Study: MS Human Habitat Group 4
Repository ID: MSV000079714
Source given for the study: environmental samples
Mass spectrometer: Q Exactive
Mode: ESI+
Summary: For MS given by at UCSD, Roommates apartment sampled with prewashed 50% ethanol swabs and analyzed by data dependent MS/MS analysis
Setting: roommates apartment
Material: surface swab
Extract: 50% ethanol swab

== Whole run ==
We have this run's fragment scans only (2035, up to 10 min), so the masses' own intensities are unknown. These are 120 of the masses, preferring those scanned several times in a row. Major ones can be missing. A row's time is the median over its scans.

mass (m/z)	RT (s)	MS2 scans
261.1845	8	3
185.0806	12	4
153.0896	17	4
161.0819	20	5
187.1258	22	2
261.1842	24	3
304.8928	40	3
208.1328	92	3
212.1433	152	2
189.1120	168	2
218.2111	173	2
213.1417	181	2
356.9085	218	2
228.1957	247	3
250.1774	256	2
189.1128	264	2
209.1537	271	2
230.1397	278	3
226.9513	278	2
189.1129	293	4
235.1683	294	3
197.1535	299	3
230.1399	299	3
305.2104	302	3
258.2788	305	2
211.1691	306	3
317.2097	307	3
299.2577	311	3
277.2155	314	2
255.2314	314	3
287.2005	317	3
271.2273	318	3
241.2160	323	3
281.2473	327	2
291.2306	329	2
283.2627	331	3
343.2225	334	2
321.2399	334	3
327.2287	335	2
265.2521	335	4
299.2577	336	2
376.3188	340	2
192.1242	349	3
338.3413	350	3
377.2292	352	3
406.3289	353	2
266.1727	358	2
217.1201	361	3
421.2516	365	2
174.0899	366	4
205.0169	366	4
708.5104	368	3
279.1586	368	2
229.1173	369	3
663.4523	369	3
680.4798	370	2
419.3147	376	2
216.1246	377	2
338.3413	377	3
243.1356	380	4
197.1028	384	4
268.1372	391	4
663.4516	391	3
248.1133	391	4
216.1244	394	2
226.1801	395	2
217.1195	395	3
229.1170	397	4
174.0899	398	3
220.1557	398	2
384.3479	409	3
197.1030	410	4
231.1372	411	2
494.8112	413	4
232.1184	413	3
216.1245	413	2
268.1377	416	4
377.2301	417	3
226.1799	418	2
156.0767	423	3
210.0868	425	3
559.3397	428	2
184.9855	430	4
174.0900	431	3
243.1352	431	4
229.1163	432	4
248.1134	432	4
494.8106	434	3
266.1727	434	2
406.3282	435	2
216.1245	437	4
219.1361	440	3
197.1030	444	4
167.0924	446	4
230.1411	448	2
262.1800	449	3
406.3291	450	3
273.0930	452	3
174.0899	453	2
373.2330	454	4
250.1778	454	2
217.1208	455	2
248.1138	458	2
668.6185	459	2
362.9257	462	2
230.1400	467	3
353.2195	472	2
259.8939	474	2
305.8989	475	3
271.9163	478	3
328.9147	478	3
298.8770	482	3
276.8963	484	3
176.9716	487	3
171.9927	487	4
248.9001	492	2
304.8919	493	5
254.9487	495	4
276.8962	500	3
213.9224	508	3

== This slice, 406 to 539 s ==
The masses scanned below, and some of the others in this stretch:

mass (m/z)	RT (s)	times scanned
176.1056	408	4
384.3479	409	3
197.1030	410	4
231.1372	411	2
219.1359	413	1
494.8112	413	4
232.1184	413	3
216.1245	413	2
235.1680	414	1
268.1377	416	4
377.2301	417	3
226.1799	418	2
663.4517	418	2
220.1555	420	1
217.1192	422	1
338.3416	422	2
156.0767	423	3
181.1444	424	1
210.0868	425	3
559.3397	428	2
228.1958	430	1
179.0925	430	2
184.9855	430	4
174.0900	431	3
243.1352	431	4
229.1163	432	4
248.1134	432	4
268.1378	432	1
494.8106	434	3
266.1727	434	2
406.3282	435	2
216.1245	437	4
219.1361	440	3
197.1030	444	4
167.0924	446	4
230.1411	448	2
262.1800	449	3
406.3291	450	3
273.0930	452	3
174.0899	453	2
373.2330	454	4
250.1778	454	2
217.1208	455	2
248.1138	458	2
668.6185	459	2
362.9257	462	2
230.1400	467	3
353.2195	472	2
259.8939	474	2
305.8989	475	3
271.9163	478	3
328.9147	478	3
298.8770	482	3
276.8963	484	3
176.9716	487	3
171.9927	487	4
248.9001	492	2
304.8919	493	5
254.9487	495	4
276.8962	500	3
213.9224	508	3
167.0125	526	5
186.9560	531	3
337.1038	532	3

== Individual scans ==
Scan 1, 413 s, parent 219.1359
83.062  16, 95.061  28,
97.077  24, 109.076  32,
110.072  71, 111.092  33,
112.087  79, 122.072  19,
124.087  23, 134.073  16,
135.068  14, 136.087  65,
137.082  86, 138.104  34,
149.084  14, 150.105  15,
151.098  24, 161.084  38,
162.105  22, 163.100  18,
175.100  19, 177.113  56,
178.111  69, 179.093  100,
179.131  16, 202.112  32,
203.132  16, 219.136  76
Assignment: The ion is C10H15N6+. Estimated probability 0.97.

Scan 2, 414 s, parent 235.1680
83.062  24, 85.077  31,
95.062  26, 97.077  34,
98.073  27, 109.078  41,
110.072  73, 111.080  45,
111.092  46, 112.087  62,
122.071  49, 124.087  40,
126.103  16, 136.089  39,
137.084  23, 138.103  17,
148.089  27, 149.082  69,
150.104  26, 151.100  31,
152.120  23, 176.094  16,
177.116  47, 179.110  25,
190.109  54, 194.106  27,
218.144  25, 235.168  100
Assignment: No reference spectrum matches. Formula: undetermined. Small ions: 124.087 C6H10N3+, 122.071 C6H8N3+, 112.087 C5H10N3+, 110.072 C5H8N3+. Commonly read as 110.072 (histidine immonium), though other structures fit.

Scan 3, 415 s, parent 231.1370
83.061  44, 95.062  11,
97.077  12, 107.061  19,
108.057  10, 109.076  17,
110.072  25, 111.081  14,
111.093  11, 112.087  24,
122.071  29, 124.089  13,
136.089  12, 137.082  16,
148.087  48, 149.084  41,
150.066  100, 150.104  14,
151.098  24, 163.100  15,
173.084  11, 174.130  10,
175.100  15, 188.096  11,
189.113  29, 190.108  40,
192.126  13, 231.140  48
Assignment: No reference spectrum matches. Formula: undetermined. Small ions: 148.087 C8H10N3+, 122.071 C6H8N3+, 112.087 C5H10N3+, 110.072 C5H8N3+, 83.061 C4H7N2+. Commonly read as 110.072 (histidine immonium), though other structures fit.

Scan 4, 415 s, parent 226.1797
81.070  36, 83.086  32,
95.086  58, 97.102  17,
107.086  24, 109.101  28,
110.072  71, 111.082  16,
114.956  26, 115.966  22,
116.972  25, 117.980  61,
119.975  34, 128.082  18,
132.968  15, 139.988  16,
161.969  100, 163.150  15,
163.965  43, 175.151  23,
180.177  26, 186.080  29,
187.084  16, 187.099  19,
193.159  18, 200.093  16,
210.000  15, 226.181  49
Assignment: Tentative composition C13H24NO2+. Possibly formed in the source. Some main peaks are unassigned, so the spectrum may be mixed.

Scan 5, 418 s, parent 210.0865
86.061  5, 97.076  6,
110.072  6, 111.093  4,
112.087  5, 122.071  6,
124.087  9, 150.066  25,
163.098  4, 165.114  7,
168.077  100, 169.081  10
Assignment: Tentative composition C9H12N3O3+. Estimated probability 0.85.

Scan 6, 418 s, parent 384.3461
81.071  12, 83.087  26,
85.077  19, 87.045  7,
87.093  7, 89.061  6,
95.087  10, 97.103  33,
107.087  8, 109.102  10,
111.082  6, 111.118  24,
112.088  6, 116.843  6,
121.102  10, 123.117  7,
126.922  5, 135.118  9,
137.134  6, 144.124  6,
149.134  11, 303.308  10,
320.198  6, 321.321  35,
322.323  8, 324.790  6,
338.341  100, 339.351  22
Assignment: The ion is C23H46NO3+. A better scan would help confirm this.

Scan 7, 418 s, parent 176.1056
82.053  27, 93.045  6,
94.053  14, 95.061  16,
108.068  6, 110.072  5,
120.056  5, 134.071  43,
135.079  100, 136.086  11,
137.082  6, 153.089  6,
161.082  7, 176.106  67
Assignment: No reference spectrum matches. Formula: undetermined. Small ions: 134.071 C7H8N3+.

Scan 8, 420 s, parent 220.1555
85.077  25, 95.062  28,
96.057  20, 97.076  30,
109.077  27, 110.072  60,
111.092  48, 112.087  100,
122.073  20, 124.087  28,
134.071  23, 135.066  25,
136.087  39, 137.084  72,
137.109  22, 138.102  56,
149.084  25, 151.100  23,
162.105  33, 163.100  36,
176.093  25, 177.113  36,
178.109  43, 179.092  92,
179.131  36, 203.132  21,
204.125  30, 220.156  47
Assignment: Tentative composition C11H18N5+.

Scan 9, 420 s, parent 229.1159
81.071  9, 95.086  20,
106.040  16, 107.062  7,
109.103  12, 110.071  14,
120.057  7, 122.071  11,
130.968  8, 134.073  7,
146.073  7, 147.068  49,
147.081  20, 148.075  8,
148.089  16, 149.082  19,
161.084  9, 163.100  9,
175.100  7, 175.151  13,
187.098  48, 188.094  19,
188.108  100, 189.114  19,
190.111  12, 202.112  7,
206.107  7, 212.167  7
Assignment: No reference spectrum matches. Formula: undetermined. Small ions: 149.082 C7H9N4+, 122.071 C6H8N3+, 110.071 C5H8N3+, 106.040 C5H4N3+.

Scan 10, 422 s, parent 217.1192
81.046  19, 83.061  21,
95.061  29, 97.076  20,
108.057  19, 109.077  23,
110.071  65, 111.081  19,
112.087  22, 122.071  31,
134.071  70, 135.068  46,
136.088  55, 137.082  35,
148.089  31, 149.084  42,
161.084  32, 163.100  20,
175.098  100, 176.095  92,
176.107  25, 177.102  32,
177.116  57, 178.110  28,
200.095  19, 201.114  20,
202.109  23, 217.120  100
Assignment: Tentative composition C10H13N6+. This spectrum alone may not be enough to confirm it.

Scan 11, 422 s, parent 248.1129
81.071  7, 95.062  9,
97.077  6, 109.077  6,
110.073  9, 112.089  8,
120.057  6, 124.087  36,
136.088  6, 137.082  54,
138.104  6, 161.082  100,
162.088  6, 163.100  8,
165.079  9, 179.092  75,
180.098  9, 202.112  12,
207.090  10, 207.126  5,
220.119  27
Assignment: Tentative composition C11H14N5O2+. Estimated probability 0.61.

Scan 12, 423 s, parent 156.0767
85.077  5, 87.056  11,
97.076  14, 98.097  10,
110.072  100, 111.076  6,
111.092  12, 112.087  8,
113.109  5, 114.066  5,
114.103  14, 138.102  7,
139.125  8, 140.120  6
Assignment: [M+H]+ of C6H9N3O2; best candidate, uncertain: histidine, NC(Cc1c[nH]cn1)C(=O)O. Estimated probability 0.54.
Chance of each structure for C6H9N3O2 [M+H]+:
  histidine, NC(Cc1c[nH]cn1)C(=O)O (54%)
  not listed (46%)

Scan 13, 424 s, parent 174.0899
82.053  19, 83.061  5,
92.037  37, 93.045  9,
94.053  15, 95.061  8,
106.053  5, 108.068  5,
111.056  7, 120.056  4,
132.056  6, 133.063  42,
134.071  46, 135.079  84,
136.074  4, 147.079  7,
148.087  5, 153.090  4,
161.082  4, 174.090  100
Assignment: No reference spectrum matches. Formula: undetermined. Small ions: 134.071 C7H8N3+, 132.056 C7H6N3+, 95.061 C5H7N2+.

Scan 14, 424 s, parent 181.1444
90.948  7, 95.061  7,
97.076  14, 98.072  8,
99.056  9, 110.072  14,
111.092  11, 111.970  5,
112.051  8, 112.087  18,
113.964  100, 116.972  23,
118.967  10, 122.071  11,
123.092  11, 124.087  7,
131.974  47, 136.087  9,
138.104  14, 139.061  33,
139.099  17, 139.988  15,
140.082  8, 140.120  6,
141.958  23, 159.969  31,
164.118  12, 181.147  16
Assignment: Tentative composition C9H17N4+. This spectrum alone may not be enough to confirm it. Some main peaks are unassigned, so the spectrum may be mixed.

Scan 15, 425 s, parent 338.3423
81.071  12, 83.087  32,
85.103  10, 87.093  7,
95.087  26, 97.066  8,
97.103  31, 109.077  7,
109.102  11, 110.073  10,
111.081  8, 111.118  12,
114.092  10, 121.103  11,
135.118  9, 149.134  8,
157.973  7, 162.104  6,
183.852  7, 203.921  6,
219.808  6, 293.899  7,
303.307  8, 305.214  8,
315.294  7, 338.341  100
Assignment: A weak lead: FA 22:1 amide, C22H43NO, [M+H]+.

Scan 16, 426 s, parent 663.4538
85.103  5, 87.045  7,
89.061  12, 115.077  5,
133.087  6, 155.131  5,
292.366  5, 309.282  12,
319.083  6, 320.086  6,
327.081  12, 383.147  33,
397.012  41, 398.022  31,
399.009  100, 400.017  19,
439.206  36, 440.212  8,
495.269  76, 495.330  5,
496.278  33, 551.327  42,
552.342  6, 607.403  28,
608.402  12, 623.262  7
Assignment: The ion is C42H64O4P+. A better scan would help confirm this.

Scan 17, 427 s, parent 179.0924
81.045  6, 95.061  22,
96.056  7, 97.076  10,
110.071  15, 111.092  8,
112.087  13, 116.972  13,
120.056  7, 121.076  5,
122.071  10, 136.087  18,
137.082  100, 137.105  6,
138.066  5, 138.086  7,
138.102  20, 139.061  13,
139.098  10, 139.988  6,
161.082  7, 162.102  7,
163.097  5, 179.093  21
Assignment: Tentative composition C8H11N4O+. Estimated probability 0.88.

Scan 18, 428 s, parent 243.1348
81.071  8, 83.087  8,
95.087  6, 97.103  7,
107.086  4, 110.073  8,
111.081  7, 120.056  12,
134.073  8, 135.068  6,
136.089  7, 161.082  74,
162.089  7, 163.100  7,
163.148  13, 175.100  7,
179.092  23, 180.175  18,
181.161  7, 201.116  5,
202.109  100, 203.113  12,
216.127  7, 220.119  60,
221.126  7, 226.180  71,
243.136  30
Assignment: The ion is C12H15N6+. This ion alone may not settle the call.

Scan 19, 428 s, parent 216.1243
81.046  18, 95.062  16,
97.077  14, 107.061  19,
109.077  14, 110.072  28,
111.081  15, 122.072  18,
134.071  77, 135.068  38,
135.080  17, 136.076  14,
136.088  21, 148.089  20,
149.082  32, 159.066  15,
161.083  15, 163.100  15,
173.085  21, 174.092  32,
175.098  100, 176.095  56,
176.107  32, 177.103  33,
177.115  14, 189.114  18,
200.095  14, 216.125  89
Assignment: Tentative composition C11H14N5+. This spectrum alone may not be enough to confirm it.

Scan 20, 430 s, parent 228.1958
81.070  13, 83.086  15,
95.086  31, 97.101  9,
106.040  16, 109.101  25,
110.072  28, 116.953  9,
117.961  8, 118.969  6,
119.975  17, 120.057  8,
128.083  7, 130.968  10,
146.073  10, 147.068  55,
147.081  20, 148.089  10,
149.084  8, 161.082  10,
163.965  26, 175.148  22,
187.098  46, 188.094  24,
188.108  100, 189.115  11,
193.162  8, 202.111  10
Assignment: Tentative composition C13H26NO2+. This spectrum alone may not be enough to confirm it. Some main peaks are unassigned, so the spectrum may be mixed.

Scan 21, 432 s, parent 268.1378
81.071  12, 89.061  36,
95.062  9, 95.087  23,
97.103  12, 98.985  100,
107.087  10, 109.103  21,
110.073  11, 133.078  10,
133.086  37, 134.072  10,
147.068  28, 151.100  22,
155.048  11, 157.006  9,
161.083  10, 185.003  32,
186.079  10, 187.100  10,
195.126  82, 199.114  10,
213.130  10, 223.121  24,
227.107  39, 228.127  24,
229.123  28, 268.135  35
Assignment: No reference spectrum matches. Formula: undetermined.

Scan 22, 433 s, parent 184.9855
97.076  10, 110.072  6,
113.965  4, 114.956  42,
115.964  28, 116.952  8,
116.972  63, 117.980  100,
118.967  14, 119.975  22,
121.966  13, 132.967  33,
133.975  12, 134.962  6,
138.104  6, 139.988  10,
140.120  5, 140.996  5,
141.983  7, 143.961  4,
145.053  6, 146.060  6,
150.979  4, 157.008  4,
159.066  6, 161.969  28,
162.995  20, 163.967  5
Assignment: Reads as inorganic or metal-containing ion. Estimated probability 0.80.

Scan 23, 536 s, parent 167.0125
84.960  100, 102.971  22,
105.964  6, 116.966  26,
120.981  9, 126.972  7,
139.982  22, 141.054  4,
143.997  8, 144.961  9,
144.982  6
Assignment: Reads as inorganic or metal-containing ion. Estimated probability 0.80.

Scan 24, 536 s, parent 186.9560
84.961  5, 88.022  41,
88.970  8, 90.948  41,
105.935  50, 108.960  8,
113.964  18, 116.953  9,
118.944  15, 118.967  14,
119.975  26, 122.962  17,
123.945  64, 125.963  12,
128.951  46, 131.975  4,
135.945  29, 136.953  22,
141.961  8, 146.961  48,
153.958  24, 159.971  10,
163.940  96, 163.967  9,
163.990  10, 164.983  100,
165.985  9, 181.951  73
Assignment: Reads as inorganic or metal-containing ion. Estimated probability 0.80.

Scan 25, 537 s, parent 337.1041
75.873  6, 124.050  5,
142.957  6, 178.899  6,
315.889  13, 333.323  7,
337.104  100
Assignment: The ion is C18H18NaO5+. This ion alone may not settle the call.

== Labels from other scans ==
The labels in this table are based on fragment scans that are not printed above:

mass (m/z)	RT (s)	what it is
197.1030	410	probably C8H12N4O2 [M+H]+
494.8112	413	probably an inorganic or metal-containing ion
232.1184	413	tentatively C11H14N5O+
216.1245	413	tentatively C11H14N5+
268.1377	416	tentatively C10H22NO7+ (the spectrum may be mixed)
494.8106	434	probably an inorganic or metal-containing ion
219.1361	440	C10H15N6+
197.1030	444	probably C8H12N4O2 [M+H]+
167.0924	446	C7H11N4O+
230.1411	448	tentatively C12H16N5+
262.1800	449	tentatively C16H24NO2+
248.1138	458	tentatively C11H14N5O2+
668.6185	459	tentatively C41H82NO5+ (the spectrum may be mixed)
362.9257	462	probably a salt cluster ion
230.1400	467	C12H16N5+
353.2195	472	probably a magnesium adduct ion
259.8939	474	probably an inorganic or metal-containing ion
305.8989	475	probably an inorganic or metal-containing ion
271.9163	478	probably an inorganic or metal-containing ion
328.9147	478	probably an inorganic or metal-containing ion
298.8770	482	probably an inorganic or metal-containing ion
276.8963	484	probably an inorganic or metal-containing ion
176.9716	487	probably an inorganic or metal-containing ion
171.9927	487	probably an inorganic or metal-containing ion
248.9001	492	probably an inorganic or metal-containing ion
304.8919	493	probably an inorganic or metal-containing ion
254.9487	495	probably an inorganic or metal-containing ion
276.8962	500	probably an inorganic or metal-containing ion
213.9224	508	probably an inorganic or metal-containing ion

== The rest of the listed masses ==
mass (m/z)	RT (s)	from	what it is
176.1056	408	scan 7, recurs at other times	unlabelled (perhaps background, or a peak's tail)
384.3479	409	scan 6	probably C23H46NO3+
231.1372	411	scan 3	unlabelled
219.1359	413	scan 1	C10H15N6+
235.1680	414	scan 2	unlabelled
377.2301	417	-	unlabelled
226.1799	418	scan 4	tentatively C13H24NO2+ (the spectrum may be mixed)
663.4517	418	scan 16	probably C42H64O4P+
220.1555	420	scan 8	tentatively C11H18N5+
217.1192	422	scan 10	tentatively C10H13N6+
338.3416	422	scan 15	tentatively FA 22:1 amide, C22H43NO [M+H]+, usually a lab contaminant
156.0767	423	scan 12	tentatively histidine, C6H9N3O2 [M+H]+
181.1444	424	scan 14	tentatively C9H17N4+ (the spectrum may be mixed)
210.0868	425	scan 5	tentatively C9H12N3O3+
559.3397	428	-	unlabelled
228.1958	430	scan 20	tentatively C13H26NO2+ (the spectrum may be mixed)
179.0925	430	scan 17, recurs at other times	tentatively C8H11N4O+ (perhaps background, or a peak's tail)
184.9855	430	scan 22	probably an inorganic or metal-containing ion
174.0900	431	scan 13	unlabelled
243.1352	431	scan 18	probably C12H15N6+
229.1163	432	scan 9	unlabelled
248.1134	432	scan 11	tentatively C11H14N5O2+
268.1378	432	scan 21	unlabelled
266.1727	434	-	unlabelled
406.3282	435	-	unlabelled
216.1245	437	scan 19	tentatively C11H14N5+
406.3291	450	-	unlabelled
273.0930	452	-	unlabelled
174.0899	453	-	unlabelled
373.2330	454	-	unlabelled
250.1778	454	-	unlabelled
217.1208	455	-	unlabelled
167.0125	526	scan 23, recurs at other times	probably an inorganic or metal-containing ion (perhaps background, or a peak's tail)
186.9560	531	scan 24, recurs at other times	probably an inorganic or metal-containing ion (perhaps background, or a peak's tail)
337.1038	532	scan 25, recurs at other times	probably C18H18NaO5+ (perhaps background, or a peak's tail)